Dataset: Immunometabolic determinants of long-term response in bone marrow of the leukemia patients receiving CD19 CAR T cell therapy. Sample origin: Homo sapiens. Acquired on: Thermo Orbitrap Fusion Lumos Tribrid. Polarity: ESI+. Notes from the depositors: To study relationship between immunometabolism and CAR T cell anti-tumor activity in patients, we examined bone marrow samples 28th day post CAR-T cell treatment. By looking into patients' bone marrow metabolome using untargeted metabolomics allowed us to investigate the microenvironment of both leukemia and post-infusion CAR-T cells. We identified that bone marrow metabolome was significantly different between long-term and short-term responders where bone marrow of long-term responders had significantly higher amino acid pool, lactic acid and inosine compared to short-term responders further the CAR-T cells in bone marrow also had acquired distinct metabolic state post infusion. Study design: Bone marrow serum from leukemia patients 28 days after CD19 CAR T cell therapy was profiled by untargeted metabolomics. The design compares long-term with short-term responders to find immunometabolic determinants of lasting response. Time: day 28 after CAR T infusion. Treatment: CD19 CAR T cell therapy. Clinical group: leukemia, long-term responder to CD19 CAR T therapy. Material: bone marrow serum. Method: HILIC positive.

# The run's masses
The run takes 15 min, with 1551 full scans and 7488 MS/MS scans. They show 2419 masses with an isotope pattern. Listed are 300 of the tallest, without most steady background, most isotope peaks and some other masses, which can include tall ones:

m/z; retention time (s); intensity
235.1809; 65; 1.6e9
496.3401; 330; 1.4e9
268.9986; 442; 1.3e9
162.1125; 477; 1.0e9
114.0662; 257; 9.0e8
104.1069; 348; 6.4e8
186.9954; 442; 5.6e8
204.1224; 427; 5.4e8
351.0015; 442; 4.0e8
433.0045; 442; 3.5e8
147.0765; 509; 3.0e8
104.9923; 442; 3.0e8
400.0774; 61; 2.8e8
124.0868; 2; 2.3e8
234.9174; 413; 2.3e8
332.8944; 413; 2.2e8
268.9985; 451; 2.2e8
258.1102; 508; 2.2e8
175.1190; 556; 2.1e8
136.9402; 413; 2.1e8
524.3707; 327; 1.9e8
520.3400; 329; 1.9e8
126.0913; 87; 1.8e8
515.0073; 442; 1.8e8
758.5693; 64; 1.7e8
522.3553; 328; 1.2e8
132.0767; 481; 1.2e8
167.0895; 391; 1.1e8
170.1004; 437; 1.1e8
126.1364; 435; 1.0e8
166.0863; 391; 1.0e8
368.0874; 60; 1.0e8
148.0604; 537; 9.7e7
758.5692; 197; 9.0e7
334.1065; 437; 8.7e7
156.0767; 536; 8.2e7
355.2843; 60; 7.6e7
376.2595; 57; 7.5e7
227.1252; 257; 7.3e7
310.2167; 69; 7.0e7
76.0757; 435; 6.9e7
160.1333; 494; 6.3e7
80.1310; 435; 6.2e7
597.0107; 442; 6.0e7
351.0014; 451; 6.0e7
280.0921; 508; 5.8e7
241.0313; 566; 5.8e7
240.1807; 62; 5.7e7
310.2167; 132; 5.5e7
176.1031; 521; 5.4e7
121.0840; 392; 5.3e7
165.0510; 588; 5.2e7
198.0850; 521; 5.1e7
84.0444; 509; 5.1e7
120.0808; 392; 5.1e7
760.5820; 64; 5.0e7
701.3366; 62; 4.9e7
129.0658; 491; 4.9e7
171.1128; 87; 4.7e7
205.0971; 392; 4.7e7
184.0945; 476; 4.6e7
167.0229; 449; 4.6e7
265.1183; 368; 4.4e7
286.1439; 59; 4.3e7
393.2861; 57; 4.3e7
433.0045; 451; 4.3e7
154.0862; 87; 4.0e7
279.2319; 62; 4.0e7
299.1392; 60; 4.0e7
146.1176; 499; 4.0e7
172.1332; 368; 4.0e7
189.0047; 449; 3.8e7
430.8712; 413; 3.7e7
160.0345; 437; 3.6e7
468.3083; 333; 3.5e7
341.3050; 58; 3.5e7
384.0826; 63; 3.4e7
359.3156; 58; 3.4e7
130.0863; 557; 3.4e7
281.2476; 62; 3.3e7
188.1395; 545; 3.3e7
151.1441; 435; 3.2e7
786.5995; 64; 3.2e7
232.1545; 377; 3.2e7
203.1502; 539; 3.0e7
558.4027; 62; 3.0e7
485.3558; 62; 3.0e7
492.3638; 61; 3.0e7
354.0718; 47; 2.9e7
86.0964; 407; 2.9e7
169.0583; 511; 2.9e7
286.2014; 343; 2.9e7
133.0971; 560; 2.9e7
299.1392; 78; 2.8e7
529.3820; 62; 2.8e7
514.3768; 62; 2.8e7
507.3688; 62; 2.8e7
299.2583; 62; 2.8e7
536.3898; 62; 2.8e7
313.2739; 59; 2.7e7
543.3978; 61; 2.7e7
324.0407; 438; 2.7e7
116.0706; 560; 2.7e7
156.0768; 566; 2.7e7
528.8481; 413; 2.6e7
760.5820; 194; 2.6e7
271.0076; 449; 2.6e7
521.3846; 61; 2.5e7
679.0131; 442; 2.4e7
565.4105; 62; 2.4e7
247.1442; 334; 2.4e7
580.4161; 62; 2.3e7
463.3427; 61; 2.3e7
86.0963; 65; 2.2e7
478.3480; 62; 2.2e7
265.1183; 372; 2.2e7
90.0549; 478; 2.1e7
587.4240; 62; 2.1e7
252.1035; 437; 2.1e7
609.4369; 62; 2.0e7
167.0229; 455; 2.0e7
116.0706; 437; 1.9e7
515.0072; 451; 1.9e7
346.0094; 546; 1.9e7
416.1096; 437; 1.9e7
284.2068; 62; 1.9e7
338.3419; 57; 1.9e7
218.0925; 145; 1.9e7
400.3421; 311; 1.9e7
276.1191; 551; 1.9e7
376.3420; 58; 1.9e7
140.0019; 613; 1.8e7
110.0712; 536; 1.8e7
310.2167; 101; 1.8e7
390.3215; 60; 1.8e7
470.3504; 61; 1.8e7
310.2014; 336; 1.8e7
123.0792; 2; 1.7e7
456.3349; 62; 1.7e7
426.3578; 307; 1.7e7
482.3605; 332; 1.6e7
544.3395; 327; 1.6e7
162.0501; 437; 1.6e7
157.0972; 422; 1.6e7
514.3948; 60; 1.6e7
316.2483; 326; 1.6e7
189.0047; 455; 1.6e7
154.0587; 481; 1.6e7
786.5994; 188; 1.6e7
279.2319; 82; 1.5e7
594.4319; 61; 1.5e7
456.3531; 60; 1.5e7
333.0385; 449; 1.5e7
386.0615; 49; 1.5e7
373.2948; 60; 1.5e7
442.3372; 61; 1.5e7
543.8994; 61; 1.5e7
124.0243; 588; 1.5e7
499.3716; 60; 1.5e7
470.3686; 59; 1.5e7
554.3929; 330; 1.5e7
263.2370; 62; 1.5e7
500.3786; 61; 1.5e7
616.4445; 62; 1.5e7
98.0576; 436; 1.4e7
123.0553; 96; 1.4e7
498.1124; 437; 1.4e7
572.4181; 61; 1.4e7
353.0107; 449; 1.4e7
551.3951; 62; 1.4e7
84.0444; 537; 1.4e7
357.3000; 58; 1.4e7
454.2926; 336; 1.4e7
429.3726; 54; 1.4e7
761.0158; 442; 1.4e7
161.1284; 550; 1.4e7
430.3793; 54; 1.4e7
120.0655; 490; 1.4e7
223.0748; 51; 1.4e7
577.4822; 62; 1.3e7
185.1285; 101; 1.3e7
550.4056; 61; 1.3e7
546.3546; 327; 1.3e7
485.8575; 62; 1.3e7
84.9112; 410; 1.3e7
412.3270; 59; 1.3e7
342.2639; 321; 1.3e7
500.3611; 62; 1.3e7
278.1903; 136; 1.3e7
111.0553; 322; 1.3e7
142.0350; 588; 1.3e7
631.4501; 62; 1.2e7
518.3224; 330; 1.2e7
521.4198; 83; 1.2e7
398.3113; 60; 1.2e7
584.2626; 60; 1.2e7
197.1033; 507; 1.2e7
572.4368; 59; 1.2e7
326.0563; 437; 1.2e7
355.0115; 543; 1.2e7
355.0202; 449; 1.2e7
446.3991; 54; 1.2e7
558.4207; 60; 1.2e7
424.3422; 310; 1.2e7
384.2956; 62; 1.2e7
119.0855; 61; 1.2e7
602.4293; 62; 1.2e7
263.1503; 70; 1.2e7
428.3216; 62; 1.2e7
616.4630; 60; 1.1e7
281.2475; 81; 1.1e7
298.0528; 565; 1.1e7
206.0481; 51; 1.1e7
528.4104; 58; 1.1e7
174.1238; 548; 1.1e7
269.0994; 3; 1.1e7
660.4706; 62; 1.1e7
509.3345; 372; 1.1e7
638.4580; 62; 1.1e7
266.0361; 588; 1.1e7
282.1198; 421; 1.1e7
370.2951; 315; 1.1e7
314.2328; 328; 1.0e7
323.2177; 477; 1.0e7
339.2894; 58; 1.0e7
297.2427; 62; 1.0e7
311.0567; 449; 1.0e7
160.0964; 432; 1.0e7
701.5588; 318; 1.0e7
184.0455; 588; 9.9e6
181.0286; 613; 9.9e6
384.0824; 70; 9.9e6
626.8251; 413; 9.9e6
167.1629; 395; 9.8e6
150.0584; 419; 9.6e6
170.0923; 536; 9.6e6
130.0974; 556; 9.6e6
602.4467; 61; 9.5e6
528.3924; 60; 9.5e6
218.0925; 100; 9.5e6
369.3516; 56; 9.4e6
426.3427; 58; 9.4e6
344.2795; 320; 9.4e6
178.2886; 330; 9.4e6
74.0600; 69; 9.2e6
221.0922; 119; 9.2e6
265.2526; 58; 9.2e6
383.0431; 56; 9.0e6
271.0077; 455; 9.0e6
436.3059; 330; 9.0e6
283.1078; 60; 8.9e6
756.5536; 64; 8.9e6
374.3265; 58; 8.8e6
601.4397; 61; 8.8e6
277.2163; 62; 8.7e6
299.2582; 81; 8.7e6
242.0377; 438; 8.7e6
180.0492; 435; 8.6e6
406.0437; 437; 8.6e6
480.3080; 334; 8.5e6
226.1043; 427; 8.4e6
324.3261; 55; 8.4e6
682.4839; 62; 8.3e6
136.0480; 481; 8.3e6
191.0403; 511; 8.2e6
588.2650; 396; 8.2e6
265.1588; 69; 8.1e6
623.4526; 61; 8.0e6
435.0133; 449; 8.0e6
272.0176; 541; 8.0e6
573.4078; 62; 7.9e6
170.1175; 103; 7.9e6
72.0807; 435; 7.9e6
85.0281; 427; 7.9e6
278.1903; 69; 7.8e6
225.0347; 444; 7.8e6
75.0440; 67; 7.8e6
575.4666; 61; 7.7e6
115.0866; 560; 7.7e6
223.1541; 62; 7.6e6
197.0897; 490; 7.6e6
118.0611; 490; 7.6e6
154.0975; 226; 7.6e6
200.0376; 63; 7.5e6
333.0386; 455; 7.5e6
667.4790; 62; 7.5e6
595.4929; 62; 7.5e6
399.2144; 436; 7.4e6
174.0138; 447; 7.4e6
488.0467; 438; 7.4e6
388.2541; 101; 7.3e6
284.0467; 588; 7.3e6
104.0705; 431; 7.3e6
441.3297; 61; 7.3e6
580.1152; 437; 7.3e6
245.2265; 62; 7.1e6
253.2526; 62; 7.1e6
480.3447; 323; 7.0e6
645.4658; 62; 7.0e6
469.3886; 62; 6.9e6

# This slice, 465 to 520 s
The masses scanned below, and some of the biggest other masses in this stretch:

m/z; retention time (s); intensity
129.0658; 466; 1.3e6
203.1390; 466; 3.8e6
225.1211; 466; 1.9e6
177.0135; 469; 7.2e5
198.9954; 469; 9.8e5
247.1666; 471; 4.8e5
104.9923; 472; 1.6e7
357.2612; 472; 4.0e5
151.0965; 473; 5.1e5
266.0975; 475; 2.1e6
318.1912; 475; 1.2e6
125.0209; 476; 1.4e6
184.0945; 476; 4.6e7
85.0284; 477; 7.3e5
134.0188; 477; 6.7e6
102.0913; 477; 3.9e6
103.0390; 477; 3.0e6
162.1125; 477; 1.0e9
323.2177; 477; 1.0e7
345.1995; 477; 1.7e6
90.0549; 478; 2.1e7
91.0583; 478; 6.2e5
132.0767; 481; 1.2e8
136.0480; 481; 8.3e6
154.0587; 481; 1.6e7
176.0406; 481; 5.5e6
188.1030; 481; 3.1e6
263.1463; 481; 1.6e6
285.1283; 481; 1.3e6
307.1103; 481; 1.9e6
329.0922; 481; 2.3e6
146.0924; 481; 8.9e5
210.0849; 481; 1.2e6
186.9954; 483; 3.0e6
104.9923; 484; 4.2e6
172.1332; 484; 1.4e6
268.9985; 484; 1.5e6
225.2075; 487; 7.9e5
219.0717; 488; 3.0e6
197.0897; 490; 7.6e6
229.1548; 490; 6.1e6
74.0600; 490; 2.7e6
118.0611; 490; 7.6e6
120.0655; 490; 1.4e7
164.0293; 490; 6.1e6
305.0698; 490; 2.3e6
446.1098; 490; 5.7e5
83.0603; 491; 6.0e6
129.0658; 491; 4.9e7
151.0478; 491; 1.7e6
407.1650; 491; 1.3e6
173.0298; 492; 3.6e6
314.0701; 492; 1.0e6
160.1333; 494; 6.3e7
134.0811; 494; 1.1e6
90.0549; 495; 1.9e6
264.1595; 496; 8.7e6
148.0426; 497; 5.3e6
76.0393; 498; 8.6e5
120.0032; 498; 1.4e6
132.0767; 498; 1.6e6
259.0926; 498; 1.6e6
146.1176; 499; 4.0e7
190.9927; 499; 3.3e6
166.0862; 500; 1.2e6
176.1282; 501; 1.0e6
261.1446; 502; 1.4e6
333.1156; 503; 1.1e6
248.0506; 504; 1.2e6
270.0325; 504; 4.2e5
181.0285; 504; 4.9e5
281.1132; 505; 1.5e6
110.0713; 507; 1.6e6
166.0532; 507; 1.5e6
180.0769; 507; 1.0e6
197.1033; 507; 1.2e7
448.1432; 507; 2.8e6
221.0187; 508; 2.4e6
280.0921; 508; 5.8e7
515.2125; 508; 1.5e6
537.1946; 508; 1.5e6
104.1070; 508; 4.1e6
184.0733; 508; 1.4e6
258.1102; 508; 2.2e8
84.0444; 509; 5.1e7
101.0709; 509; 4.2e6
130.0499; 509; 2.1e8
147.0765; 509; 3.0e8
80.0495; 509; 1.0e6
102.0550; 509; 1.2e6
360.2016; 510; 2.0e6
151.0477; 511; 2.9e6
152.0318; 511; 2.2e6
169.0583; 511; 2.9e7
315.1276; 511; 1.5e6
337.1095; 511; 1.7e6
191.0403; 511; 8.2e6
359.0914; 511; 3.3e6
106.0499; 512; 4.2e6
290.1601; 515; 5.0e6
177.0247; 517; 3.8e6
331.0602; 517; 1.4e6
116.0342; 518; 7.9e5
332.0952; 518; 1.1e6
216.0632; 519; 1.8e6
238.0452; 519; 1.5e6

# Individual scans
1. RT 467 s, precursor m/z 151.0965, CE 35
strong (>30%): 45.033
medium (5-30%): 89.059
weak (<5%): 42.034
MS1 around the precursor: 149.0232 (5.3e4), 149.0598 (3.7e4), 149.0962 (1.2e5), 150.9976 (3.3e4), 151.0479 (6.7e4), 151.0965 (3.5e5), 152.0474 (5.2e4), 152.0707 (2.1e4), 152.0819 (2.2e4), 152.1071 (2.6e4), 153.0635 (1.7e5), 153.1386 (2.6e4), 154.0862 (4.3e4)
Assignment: [M+H]+ of C6H14O4, probably Triethylene glycol, OCCOCCOCCO. Confidence 0.77. Likely class: Organooxygen compounds.
Annotated peaks: 45.033: C2H5O+ | 89.059: C4H9O2+
Candidates for C6H14O4 [M+H]+, with the chance of each: Triethylene glycol, OCCOCCOCCO, p=0.77 | none of these, p=0.23

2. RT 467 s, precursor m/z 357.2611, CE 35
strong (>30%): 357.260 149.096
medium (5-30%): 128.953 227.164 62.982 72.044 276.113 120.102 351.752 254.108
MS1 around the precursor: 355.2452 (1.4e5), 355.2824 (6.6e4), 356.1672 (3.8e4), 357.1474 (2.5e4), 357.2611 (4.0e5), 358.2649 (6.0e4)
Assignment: Low-mass fragments fit 149.096 C10H13O+, 72.044 C3H6NO+. No confident formula. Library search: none.

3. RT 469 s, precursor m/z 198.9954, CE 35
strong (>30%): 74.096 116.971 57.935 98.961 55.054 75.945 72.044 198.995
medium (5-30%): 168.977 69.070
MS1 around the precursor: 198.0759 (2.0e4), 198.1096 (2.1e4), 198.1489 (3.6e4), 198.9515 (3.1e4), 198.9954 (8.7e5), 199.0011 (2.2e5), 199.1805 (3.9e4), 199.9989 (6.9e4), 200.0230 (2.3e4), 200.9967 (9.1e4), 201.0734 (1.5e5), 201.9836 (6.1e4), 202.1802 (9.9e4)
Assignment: No confident formula. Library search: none.

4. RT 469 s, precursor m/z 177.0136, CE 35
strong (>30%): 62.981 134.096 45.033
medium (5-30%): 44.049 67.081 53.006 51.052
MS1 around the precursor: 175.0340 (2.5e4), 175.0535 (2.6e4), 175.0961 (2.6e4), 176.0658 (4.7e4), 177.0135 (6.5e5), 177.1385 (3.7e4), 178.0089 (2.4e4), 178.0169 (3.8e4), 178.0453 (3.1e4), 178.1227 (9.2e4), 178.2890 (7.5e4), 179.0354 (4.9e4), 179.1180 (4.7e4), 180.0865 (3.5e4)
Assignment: No confident formula. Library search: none.

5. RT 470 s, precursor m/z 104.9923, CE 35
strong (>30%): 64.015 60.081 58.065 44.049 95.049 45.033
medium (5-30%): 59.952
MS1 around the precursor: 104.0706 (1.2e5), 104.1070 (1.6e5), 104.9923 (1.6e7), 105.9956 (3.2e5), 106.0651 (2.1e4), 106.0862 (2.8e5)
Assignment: No confident formula. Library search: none.

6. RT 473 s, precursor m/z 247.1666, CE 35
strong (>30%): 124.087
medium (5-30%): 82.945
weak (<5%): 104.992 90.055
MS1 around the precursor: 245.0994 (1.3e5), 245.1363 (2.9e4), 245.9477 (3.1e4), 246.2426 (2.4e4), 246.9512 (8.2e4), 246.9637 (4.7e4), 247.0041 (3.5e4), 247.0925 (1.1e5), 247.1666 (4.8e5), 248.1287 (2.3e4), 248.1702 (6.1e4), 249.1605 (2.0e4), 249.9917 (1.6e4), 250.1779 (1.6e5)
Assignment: Ion formula C12H19N6+; adduct and structure open. Confidence 1.00.
Annotated peaks: 124.087: C6H10N3+

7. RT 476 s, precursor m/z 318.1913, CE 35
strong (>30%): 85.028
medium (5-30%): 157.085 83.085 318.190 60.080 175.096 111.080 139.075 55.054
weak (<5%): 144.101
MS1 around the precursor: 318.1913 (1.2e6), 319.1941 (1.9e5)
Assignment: Probably CAR 8:1;O2, C15H27NO6, as [M+H]+. Confidence 0.78.
Annotated peaks: 55.054: C4H7+ | 60.080: C3H10N+ | 83.085: C6H11+ | 85.028: C4H5O2+ | 111.080: C7H11O+ | 139.075: C8H11O2+ | 144.101: C7H14NO2+ | 157.085: C8H13O3+ | 175.096: C8H15O4+ | 318.190: C15H28NO6+ precursor

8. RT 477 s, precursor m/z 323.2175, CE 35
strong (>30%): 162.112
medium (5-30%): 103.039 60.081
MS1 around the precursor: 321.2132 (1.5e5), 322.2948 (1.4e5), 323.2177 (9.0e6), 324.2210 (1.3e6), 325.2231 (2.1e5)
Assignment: Ion formula C14H31N2O6+; adduct and structure open. Confidence 1.00.
Annotated peaks: 60.081: C3H10N+ | 103.039: C4H7O3+ | 162.112: C7H16NO3+

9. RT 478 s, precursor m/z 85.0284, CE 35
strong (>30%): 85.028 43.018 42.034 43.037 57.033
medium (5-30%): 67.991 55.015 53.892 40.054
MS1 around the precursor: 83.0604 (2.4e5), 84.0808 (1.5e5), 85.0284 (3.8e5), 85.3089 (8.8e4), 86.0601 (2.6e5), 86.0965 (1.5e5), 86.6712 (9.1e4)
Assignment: Ion formula C4H5O2+; adduct and structure open. Another ion of the same compound would help confirm this.

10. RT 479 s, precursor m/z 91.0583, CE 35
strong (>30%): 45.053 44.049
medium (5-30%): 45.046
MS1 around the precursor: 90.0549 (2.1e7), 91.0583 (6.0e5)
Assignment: Ion formula C3H8NO2+; adduct and structure open. The selected precursor is its M+1 isotope peak.

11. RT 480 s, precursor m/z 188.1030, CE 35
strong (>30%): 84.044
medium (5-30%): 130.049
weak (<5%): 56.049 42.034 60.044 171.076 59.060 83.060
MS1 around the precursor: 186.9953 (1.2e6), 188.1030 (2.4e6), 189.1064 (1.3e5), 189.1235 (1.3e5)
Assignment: Likely formula C7H13N3O3 ([M+H]+, ion C7H14N3O3+). Confidence 0.97. Likely class: Carboxylic acids and derivatives.
Annotated peaks: 42.034: C2H4N+ | 56.049: C3H6N+ | 59.060: C2H7N2+ | 60.044: C2H6NO+ | 84.044: C4H6NO+ | 130.049: C5H8NO3+ | 171.076: C7H11N2O3+
Candidates for C7H13N3O3 [M+H]+, with the chance of each: CC(=N)NC(=O)CCC(N)C(=O)O (in silico), p=0.16 | 5-amino-2-(1-aminoethylideneamino)-5-oxopentanoic acid, CC(N)=NC(CCC(N)=O)C(=O)O, p=0.06 | N-acetyl-2-aminopentanediamide, CC(=O)NC(=O)C(N)CCC(N)=O, p=0.05 | CC(=O)NC(CCC(=N)N)C(=O)O (in silico), p=0.04 | none of these, p=0.69

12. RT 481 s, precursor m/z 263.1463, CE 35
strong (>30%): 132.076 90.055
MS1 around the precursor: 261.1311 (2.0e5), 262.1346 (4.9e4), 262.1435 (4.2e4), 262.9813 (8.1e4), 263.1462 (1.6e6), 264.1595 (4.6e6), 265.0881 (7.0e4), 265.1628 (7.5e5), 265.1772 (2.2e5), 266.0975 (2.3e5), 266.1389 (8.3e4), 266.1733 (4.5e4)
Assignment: Ion formula C8H19N6O4+; adduct and structure open. Confidence 1.00. Likely class: Carboxylic acids and derivatives.
Annotated peaks: 90.055: C3H8NO2+ | 132.076: C4H10N3O2+

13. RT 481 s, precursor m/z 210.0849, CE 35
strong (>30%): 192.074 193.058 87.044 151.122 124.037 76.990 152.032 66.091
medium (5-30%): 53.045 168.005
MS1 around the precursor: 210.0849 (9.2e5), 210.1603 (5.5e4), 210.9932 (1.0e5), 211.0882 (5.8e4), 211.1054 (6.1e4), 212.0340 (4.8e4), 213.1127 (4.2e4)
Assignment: Elutes with scan 11, and the two masses fit one molecule, C7H13N3O3, as [M+H]+ there and [M+Na]+ here. So this ion is probably C7H13N3NaO3+.
Annotated peaks: 87.044: C4H7O2+ | 124.037: C4H7NNaO2+ | 152.032: C5H7NNaO3+ | 192.074: C7H11N3NaO2+ | 193.058: C7H10N2NaO3+

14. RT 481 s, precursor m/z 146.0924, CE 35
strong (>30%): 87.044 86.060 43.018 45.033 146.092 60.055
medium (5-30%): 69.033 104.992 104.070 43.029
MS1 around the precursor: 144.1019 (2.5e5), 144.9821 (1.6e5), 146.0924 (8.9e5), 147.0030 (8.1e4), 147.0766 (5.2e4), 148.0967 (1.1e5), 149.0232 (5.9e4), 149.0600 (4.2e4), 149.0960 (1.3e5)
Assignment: [M+H]+ of 4-guanidinobutanoic acid (C5H11N3O2); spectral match. N=C(N)NCCCC(=O)O. Belongs to Carboxylic acids and derivatives.
Annotated peaks: 43.018: C2H3O+ | 45.033: C2H5O+ | 69.033: C4H5O+ | 86.060: C4H8NO+ | 87.044: C4H7O2+ | 104.070: C4H10NO2+ | 146.092: C5H12N3O2+ precursor

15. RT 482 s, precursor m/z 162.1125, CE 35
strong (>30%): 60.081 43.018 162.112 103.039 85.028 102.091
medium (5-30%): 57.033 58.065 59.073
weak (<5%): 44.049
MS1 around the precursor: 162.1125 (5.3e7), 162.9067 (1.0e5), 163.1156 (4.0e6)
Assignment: Ion formula C7H16NO3+; adduct and structure open. Confidence 1.00. Likely class: Organonitrogen compounds.
Annotated peaks: 43.018: C2H3O+ | 44.049: C2H6N+ | 57.033: C3H5O+ | 58.065: C3H8N+ | 60.081: C3H10N+ | 85.028: C4H5O2+ | 102.091: C5H12NO+ | 103.039: C4H7O3+ | 162.112: C7H16NO3+ precursor

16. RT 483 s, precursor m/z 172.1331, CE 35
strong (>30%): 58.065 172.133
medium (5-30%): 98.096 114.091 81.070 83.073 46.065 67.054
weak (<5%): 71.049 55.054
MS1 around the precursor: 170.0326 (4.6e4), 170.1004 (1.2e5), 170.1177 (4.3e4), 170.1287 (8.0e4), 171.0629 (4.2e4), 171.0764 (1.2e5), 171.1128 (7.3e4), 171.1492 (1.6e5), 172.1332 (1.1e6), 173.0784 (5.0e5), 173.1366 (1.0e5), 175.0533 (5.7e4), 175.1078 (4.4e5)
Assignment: Ion formula C9H18NO2+; adduct and structure open. Confidence 0.99.
Annotated peaks: 46.065: C2H8N+ | 55.054: C4H7+ | 58.065: C3H8N+ | 67.054: C5H7+ | 71.049: C4H7O+ | 81.070: C6H9+ | 98.096: C6H12N+ | 114.091: C6H12NO+ | 172.133: C9H18NO2+ precursor

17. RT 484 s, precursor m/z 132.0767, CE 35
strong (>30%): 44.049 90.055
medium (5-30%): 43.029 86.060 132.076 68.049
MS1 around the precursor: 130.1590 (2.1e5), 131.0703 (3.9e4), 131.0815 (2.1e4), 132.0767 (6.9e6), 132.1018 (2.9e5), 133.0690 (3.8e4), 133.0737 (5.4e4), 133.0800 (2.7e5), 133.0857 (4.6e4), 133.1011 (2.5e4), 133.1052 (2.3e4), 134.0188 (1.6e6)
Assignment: Creatine, C4H9N3O2, [M+H]+, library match (level 2). SMILES CN(CC(=O)O)C(=N)N. (Organic acids and derivatives > Carboxylic acids and derivatives).
Annotated peaks: 44.049: C2H6N+ | 90.055: C3H8NO2+ | 132.076: C4H10N3O2+ precursor

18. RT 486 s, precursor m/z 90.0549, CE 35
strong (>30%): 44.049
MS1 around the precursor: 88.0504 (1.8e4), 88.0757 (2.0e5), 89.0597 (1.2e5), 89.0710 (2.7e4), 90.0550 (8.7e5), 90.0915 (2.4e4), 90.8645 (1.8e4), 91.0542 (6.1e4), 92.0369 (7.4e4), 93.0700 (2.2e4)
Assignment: Ion formula C3H8NO2+; adduct and structure open. Possibly formed in the source. Confidence 1.00.
Annotated peaks: 44.049: C2H6N+

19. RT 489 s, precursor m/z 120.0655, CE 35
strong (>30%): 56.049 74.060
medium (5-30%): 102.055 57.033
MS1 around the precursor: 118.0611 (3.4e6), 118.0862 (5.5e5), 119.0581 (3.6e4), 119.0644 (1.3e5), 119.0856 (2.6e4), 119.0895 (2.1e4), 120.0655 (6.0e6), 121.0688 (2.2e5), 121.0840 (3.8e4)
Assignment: Likely formula C4H9NO3 ([M+H]+, ion C4H10NO3+). Confidence 1.00. Likely class: Carboxylic acids and derivatives.
Annotated peaks: 56.049: C3H6N+ | 57.033: C3H5O+ | 74.060: C3H8NO+ | 102.055: C4H8NO2+
Candidates for C4H9NO3 [M+H]+, with the chance of each: threonine, CC(O)C(N)C(=O)O, p=0.14 | none of these, p=0.86

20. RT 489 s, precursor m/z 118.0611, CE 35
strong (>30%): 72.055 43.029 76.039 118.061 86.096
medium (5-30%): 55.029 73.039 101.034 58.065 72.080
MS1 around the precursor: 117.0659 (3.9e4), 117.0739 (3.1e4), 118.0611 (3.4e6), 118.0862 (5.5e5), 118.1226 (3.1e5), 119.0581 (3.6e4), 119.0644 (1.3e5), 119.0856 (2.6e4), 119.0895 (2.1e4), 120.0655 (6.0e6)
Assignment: Likely formula C3H7N3O2 ([M+H]+, ion C3H8N3O2+). Confidence 0.95. Likely class: Carboxylic acids and derivatives.
Annotated peaks: 55.029: C2H3N2+ | 73.039: C2H5N2O+ | 76.039: C2H6NO2+ | 101.034: C3H5N2O2+ | 118.061: C3H8N3O2+ precursor

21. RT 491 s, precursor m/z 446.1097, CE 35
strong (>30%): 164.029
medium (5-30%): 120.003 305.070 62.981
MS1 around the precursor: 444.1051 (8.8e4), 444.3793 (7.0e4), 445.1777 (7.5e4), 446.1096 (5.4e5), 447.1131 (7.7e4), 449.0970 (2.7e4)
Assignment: No confident formula. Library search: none.

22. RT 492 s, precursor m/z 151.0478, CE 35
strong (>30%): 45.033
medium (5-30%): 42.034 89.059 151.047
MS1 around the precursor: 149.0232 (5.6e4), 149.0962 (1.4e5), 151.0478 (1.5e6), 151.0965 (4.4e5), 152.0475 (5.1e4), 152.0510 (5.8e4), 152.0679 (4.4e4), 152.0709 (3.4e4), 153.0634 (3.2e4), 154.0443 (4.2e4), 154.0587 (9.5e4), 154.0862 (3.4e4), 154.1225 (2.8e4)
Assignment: Ion formula C5H8N2NaO2+; adduct and structure open. Another ion of the same compound would help confirm this. Confidence 0.92.
Annotated peaks: 42.034: C2H4N+ | 45.033: C2H5O+ | 151.047: C5H8N2NaO2+ precursor

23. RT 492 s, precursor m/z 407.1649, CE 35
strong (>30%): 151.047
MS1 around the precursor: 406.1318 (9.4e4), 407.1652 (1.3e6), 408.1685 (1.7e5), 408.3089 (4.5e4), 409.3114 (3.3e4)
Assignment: No confident formula. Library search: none.

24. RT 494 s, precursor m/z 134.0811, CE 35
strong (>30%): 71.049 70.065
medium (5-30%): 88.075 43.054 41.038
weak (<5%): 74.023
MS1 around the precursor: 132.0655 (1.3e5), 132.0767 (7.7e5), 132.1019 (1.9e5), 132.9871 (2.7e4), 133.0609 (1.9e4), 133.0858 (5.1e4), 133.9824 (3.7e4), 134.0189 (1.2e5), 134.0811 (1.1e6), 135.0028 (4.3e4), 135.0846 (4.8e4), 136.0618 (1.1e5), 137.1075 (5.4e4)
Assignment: [M+H]+ of C5H11NO3, probably NC(CCCO)C(=O)O. Confidence 0.73. Likely class: Carboxylic acids and derivatives.
Annotated peaks: 41.038: C3H5+ | 43.054: C3H7+ | 70.065: C4H8N+ | 71.049: C4H7O+ | 88.075: C4H10NO+
Candidates for C5H11NO3 [M+H]+, with the chance of each: NC(CCCO)C(=O)O, p=0.73 | none of these, p=0.27

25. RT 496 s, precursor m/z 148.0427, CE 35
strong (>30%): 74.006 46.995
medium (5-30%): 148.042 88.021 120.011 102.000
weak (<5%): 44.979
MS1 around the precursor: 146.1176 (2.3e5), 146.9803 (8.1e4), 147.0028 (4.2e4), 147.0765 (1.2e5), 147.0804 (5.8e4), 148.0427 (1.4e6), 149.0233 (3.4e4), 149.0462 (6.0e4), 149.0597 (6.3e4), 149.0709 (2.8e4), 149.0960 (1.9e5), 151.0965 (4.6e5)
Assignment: Ion formula C5H10NO2S+; adduct and structure open. Confidence 0.99. Likely class: Carboxylic acids and derivatives.
Annotated peaks: 44.979: CHS+ | 46.995: CH3S+ | 74.006: C2H4NS+ | 88.021: C3H6NS+ | 102.000: C3H4NOS+ | 120.011: C3H6NO2S+ | 148.042: C5H10NO2S+ precursor

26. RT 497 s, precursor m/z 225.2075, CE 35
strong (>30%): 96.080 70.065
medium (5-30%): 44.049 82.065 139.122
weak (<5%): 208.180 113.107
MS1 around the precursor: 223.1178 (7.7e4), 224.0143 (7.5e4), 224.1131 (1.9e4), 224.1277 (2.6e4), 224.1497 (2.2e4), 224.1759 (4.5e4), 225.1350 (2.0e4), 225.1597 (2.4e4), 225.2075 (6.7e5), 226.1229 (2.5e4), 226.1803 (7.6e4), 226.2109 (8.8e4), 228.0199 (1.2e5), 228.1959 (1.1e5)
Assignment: Likely formula C12H24N4 ([M+H]+, ion C12H25N4+). Confidence 0.91.
Annotated peaks: 44.049: C2H6N+ | 70.065: C4H8N+ | 82.065: C5H8N+ | 96.080: C6H10N+ | 113.107: C6H13N2+ | 139.122: C8H15N2+ | 208.180: C12H22N3+
Candidates for C12H24N4 [M+H]+, with the chance of each: CC1CC2NC(C)NC3NC(C)CC(N1)C23, p=0.16 | 5,12-dimethyl-1,4,8,11-tetrazacyclotetradeca-4,11-diene, CC1=NCCNCCC(C)=NCCNCC1, p=0.08 | CC1CC2NC(C)CC3NC(C)CC(N1)N32, p=0.07 | none of these, p=0.69

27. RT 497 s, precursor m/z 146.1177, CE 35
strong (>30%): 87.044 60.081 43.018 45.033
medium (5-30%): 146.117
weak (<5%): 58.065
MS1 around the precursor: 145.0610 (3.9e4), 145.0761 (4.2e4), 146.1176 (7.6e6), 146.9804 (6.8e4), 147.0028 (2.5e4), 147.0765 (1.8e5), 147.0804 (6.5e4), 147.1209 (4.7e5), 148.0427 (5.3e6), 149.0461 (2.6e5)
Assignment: Likely formula C7H16NO2 ([M]+, ion C7H16NO2+). Confidence 0.90.
Annotated peaks: 43.018: C2H3O+ | 45.033: C2H5O+ | 60.081: C3H10N+ | 87.044: C4H7O2+ | 146.117: C7H16NO2+ precursor
Candidates for C7H16NO2 [M]+, with the chance of each: Deoxycarnitine, C[N+](C)(C)CCCC(=O)O, p=0.37 | Acetylcholine, CC(=O)OCC[N+](C)(C)C, p=0.10 | none of these, p=0.53

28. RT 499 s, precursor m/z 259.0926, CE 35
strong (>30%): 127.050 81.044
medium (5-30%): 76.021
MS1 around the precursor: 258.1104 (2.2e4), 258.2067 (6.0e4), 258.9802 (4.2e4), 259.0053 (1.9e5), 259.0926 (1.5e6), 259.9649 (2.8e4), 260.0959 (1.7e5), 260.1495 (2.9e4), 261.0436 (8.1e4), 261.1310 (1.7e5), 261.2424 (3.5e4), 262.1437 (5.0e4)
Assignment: Likely formula C10H14N2O6 ([M+H]+, ion C10H15N2O6+). Confidence 0.98.
Annotated peaks: 81.044: C4H5N2+ | 127.050: C5H7N2O2+
Candidates for C10H14N2O6 [M+H]+, with the chance of each: Imidazoleacetic acid riboside, O=C(O)Cc1cn(C2OC(CO)C(O)C2O)cn1, p=0.27 | none of these, p=0.73

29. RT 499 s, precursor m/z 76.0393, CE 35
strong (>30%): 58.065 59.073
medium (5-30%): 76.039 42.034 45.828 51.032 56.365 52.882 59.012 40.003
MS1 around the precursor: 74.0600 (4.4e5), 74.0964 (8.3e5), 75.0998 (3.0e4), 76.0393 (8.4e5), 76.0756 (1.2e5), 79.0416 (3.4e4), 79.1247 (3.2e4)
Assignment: Ion formula C2H6NO2+; adduct and structure open. A better scan would help confirm this. Some main peaks are unassigned, so the spectrum may be mixed.

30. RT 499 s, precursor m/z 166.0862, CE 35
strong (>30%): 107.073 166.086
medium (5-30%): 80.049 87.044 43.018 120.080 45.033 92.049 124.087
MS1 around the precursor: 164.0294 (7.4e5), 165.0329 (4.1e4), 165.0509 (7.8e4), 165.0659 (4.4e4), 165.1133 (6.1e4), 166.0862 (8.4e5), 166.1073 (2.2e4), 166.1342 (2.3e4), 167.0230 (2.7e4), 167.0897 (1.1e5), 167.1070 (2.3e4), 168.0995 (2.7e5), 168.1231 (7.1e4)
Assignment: Ion formula C9H12NO2+; adduct and structure open. Confidence 0.98.
Annotated peaks: 43.018: C2H3O+ | 45.033: C2H5O+ | 80.049: C5H6N+ | 87.044: C4H7O2+ | 92.049: C6H6N+ | 107.073: C7H9N+• | 120.080: C8H10N+ | 166.086: C9H12NO2+ precursor
Candidates for C9H11NO2 [M+H]+, with the chance of each: 3-(6-methyl-3-pyridinyl)propanoic acid, Cc1ccc(CCC(=O)O)cn1, p=0.06 | 3-(5-methyl-3-pyridinyl)propanoic acid, Cc1cncc(CCC(=O)O)c1, p=0.04 | none of these, p=0.90

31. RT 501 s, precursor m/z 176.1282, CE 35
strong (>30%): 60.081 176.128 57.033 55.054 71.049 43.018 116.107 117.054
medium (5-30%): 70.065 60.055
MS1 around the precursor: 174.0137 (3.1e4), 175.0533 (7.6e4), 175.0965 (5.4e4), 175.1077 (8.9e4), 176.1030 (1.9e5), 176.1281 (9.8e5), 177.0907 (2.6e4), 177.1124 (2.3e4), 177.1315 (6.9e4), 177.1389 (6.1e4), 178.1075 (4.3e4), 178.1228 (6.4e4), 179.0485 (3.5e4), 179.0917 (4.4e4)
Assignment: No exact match. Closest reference: Carnitine, C[N+](C)(C)CC(O)CC(=O)[O-] ([M+H]+ 162.1125), shifted by +14.0157 (+CH2). So [M+H]+ of C8H17NO3. Treat the relationship as a lead only.
Annotated peaks: 43.018: C2H3O+ | 55.054: C4H7+ | 57.033: C3H5O+ | 60.081: C3H10N+ | 71.049: C4H7O+ | 116.107: C6H14NO+ | 117.054: C5H9O3+ | 176.128: C8H18NO3+ precursor

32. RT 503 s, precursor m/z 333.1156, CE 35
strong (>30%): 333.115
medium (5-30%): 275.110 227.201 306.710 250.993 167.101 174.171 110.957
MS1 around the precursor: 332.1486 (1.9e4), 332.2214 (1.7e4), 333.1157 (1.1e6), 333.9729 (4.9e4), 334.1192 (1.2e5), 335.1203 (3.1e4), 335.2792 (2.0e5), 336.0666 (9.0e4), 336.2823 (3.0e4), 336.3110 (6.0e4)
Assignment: Ion formula probably C12H22NaO9+. A better scan would help confirm this.

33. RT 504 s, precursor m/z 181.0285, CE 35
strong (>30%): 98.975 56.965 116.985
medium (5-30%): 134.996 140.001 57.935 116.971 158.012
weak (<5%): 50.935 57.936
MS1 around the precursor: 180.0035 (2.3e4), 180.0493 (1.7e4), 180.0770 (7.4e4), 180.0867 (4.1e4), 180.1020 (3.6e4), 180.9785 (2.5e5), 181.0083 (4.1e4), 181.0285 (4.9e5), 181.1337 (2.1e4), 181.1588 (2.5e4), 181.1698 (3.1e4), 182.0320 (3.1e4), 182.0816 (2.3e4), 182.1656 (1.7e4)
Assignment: Reads as inorganic or metal-containing ion. Confidence 0.80.

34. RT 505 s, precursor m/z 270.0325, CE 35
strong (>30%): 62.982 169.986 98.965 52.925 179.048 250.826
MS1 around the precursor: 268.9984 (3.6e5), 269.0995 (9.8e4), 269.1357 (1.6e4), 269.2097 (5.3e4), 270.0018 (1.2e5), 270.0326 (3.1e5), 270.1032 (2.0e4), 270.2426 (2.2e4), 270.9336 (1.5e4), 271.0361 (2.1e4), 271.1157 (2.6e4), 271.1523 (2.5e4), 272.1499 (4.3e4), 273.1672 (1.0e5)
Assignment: Reads as inorganic or metal-containing ion. Confidence 0.65.

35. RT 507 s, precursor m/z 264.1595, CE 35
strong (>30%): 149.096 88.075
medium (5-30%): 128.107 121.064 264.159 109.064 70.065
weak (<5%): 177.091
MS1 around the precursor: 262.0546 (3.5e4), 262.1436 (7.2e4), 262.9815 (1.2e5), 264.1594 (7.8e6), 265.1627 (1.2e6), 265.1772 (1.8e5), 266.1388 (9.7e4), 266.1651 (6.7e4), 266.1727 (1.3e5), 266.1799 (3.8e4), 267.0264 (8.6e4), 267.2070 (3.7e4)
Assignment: Ion formula C15H22NO3+; adduct and structure open. Confidence 1.00. Likely class: Organooxygen compounds.
Annotated peaks: 70.065: C4H8N+ | 88.075: C4H10NO+ | 109.064: C7H9O+ | 121.064: C8H9O+ | 128.107: C7H14NO+ | 149.096: C10H13O+ | 264.159: C15H22NO3+ precursor

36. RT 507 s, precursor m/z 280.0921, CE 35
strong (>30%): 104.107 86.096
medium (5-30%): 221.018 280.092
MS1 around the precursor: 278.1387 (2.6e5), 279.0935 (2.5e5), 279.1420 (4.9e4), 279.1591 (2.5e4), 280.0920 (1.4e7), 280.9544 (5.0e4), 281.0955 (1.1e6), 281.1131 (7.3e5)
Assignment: Glycero-3-phosphocholine, C8H20NO6P, [M+Na]+, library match (level 2). SMILES C[N+](C)(C)CCOP(=O)([O-])OCC(O)CO. (Lipids and lipid-like molecules > Glycerophospholipids).
Annotated peaks: 86.096: C5H12N+ | 104.107: C5H14NO+ choline | 221.018: C5H11NaO6P+ | 280.092: C8H20NNaO6P+ precursor

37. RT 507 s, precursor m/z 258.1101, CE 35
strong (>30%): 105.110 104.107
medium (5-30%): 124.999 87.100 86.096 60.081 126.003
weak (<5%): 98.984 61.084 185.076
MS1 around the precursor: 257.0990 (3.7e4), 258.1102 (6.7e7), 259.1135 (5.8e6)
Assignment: Comes out with scan 36, and the two masses fit one molecule, C8H20NO6P, as [M+Na]+ there and [M+H]+ here. That would make the ion C8H21NO6P+.

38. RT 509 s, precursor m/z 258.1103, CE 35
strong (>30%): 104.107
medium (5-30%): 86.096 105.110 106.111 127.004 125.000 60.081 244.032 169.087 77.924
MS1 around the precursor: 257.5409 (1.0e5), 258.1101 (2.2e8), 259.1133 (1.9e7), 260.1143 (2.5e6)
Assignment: Elutes with scan 36, and the two masses fit one molecule, C8H20NO6P, as [M+Na]+ there and [M+H]+ here. That would make the ion C8H21NO6P+.
Annotated peaks: 60.081: C3H10N+ | 86.096: C5H12N+ | 104.107: C5H14NO+ | 125.000: C2H6O4P+

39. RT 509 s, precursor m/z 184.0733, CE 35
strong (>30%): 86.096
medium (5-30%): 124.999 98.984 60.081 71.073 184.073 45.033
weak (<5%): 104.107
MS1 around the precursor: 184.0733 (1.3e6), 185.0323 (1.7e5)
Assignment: Ion formula C5H15NO4P+; adduct and structure open. Confidence 1.00.
Annotated peaks: 45.033: C2H5O+ | 60.081: C3H10N+ | 86.096: C5H12N+ | 98.984: H4O4P+ | 124.999: C2H6O4P+ | 184.073: C5H15NO4P+ precursor

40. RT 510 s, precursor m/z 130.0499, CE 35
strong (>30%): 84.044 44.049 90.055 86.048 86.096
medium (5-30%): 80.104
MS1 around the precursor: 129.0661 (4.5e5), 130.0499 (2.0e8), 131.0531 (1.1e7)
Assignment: Ion formula C5H8NO3+; adduct and structure open. Confidence 0.99.
Annotated peaks: 44.049: C2H6N+ | 84.044: C4H6NO+
Candidates for C5H7NO3 [M+H]+, with the chance of each: CC(NC=C=O)C(=O)O (in silico), p=0.12 | none of these, p=0.88

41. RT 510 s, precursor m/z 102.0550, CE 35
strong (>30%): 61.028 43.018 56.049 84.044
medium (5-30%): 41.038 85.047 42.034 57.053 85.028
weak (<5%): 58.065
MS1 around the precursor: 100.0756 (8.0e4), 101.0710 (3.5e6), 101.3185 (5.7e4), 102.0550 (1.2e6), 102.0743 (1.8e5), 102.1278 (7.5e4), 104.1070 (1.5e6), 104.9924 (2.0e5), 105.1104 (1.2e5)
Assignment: Ion formula C4H8NO2+; adduct and structure open. Confidence 1.00.
Annotated peaks: 41.038: C3H5+ | 42.034: C2H4N+ | 43.018: C2H3O+ | 56.049: C3H6N+ | 58.065: C3H8N+ | 61.028: C2H5O2+ | 84.044: C4H6NO+ | 85.028: C4H5O2+

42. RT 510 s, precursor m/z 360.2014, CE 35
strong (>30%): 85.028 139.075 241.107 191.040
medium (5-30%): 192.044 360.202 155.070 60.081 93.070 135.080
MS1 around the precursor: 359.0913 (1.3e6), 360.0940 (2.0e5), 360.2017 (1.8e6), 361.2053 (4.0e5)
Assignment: Ion formula probably C17H30NO7+. Confidence 0.52. Likely class: Fatty Acyls.
Annotated peaks: 60.081: C3H10N+ | 85.028: C4H5O2+ | 93.070: C7H9+ | 135.080: C9H11O+ | 139.075: C8H11O2+ | 155.070: C8H11O3+ | 241.107: C12H17O5+ | 360.202: C17H30NO7+ precursor

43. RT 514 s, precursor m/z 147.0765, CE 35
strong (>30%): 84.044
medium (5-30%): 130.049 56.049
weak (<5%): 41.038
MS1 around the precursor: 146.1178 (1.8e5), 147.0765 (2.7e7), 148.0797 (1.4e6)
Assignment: Level 2: Glutamine | C5H10N2O3 | [M+H]+ | N=C(O)CCC(N)C(=O)O. Class: Organic acids and derivatives / Carboxylic acids and derivatives.
Annotated peaks: 56.049: C3H6N+ | 84.044: C4H6NO+ | 130.049: C5H8NO3+

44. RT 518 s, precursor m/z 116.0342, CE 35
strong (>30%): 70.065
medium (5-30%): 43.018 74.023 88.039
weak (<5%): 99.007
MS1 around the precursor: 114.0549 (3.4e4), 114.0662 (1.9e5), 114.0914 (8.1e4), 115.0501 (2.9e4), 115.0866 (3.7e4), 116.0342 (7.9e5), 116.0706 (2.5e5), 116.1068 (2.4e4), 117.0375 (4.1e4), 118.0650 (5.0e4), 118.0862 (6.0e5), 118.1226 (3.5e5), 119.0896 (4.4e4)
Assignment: Ion formula C4H6NO3+; adduct and structure open. Some main peaks are unassigned, so the spectrum may be mixed.

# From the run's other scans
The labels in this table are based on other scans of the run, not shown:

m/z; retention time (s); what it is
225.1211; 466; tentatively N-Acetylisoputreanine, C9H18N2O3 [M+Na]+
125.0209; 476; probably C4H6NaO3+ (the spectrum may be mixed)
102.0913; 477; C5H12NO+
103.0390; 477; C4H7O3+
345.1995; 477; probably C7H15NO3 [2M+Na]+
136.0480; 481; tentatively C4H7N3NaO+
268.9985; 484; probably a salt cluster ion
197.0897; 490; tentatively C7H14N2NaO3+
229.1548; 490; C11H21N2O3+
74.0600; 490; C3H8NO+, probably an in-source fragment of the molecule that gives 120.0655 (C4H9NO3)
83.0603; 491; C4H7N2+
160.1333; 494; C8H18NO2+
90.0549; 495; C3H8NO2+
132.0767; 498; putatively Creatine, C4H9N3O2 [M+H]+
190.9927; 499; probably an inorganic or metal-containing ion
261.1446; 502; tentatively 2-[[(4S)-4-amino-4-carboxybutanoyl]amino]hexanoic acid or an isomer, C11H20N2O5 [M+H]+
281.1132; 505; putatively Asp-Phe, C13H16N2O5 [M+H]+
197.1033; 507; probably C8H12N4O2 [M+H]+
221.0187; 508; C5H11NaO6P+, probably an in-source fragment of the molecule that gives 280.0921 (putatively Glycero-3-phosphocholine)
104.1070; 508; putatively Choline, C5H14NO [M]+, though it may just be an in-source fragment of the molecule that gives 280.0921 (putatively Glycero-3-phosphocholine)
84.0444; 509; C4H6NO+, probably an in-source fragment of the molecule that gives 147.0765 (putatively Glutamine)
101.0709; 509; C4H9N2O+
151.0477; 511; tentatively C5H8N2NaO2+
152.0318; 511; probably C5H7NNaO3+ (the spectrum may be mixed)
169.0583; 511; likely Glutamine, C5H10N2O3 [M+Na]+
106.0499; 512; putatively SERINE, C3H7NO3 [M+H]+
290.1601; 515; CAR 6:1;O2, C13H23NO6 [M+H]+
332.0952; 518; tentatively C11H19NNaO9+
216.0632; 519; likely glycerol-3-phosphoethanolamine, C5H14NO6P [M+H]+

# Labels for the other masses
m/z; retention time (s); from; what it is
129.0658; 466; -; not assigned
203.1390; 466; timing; probably [M+H]+ of the molecule that gives 225.1211 (tentatively N-Acetylisoputreanine)
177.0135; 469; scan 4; not assigned
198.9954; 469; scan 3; not assigned
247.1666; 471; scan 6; C12H19N6+
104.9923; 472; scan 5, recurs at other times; not assigned (perhaps background, or a peak's tail)
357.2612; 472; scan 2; not assigned
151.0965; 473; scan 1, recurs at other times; likely Triethylene glycol, C6H14O4 [M+H]+, usually a lab contaminant (perhaps background, or a peak's tail)
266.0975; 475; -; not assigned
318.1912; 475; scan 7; likely CAR 8:1;O2, C15H27NO6 [M+H]+
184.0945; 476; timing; probably [M+Na]+ of the molecule that gives 345.1995 (C7H15NO3)
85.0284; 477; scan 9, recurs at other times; probably C4H5O2+ (perhaps background, or a peak's tail)
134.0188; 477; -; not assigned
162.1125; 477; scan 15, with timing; probably [M+H]+ of the molecule that gives 345.1995 (C7H15NO3)
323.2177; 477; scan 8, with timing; probably [2M+H]+ of the molecule that gives 345.1995 (C7H15NO3)
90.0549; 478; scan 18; C3H8NO2+
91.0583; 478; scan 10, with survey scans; probably an isotope peak of 90.0549
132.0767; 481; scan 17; putatively Creatine, C4H9N3O2 [M+H]+
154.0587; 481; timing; probably [M+Na]+ of the molecule that gives 132.0767 (putatively Creatine)
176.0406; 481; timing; probably [M+2Na-H]+ of the molecule that gives 132.0767 (putatively Creatine)
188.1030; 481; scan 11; probably C7H13N3O3 [M+H]+
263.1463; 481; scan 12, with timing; probably [2M+H]+ of the molecule that gives 132.0767 (putatively Creatine)
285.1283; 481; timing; probably [2M+Na]+ of the molecule that gives 132.0767 (putatively Creatine)
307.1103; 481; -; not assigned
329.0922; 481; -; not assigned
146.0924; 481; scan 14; putatively 4-guanidinobutanoic acid, C5H11N3O2 [M+H]+
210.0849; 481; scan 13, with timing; probably [M+Na]+ of the molecule that gives 188.1030 (C7H13N3O3)
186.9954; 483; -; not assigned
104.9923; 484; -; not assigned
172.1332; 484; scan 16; C9H18NO2+
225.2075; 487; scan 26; probably C12H24N4 [M+H]+
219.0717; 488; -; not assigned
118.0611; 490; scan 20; probably C3H7N3O2 [M+H]+
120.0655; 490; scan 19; probably C4H9NO3 [M+H]+
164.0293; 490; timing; probably [M+2Na-H]+ of the molecule that gives 120.0655 (C4H9NO3)
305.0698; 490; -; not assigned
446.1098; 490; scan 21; not assigned
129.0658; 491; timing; probably [M+H]+ of the molecule that gives 151.0478 (C5H8N2O2)
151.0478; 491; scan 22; probably C5H8N2NaO2+, which with 129.0658 and 173.0298 fits [M+Na]+ of C5H8N2O2
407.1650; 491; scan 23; not assigned
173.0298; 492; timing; probably [M+2Na-H]+ of the molecule that gives 151.0478 (C5H8N2O2)
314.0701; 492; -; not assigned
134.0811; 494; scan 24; likely NC(CCCO)C(=O)O, C5H11NO3 [M+H]+
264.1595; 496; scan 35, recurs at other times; C15H22NO3+ (perhaps background, or a peak's tail)
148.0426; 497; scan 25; C5H10NO2S+
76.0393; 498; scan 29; probably C2H6NO2+ (the spectrum may be mixed)
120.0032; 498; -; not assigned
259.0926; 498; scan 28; probably C10H14N2O6 [M+H]+
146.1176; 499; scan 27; probably C7H16NO2 [M]+
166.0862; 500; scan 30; C9H12NO2+
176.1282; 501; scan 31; probably C8H17NO3 [M+H]+
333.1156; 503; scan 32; tentatively C12H22NaO9+
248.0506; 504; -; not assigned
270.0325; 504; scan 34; probably an inorganic or metal-containing ion
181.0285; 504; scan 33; probably an inorganic or metal-containing ion
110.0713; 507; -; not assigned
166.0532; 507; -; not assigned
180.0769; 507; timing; probably [M+H-NH3]+ of the molecule that gives 197.1033 (C8H12N4O2)
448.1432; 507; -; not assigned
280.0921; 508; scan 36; putatively Glycero-3-phosphocholine, C8H20NO6P [M+Na]+
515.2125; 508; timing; probably [2M+H]+ of the molecule that gives 280.0921 (putatively Glycero-3-phosphocholine)
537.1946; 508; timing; probably [2M+Na]+ of the molecule that gives 280.0921 (putatively Glycero-3-phosphocholine)
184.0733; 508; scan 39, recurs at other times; C5H15NO4P+ (perhaps background, or a peak's tail)
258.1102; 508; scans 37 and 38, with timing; probably [M+H]+ of the molecule that gives 280.0921 (putatively Glycero-3-phosphocholine)
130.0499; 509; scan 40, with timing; probably [M+H-NH3]+ of the molecule that gives 147.0765 (putatively Glutamine)
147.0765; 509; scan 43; putatively Glutamine, C5H10N2O3 [M+H]+
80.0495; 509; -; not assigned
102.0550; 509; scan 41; C4H8NO2+
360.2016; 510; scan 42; tentatively C17H30NO7+
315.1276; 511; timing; probably [2M+Na]+ of the molecule that gives 169.0583 (likely Glutamine)
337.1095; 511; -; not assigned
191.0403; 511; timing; probably [M+2Na-H]+ of the molecule that gives 169.0583 (likely Glutamine)
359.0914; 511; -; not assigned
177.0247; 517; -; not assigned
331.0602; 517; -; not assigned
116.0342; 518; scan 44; probably C4H6NO3+ (the spectrum may be mixed)
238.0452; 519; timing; probably [M+Na]+ of the molecule that gives 216.0632 (likely glycerol-3-phosphoethanolamine)

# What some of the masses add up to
- At 466 s, 2 masses probably come from one molecule, tentatively N-Acetylisoputreanine (C9H18N2O3): 225.1211 [M+Na]+ and 203.1390 [M+H]+.
- At 477 s, 4 masses probably come from one molecule, C7H15NO3: 345.1995 [2M+Na]+, 162.1125 [M+H]+, 184.0945 [M+Na]+ and 323.2177 [2M+H]+.
- At 481 s, 5 masses probably come from one molecule, putatively Creatine (C4H9N3O2): 132.0767 [M+H]+, 154.0587 [M+Na]+, 176.0406 [M+2Na-H]+, 263.1463 [2M+H]+ and 285.1283 [2M+Na]+.
- At 481 s, 2 masses probably come from one molecule, C7H13N3O3: 188.1030 [M+H]+ and 210.0849 [M+Na]+.
- At 490 s, 3 masses probably come from one molecule, C4H9NO3: 120.0655 [M+H]+, 164.0293 [M+2Na-H]+ and 74.0600 fragment.
- At 491 s, 3 masses probably come from one molecule, C5H8N2O2: 151.0478 [M+Na]+, 129.0658 [M+H]+ and 173.0298 [M+2Na-H]+.
- At 507 s, 2 masses probably come from one molecule, C8H12N4O2: 197.1033 [M+H]+ and 180.0769 [M+H-NH3]+.
- At 508 s, 5 masses probably come from one molecule, putatively Glycero-3-phosphocholine (C8H20NO6P): 280.0921 [M+Na]+, 258.1102 [M+H]+, 515.2125 [2M+H]+, 537.1946 [2M+Na]+ and 221.0187 fragment.
- At 509 s, 3 masses probably come from one molecule, putatively Glutamine (C5H10N2O3): 147.0765 [M+H]+, 130.0499 [M+H-NH3]+ and 84.0444 fragment.
- At 511 s, 3 masses probably come from one molecule, likely Glutamine (C5H10N2O3): 169.0583 [M+Na]+, 191.0403 [M+2Na-H]+ and 315.1276 [2M+Na]+.
- At 519 s, 2 masses probably come from one molecule, likely glycerol-3-phosphoethanolamine (C5H14NO6P): 216.0632 [M+H]+ and 238.0452 [M+Na]+.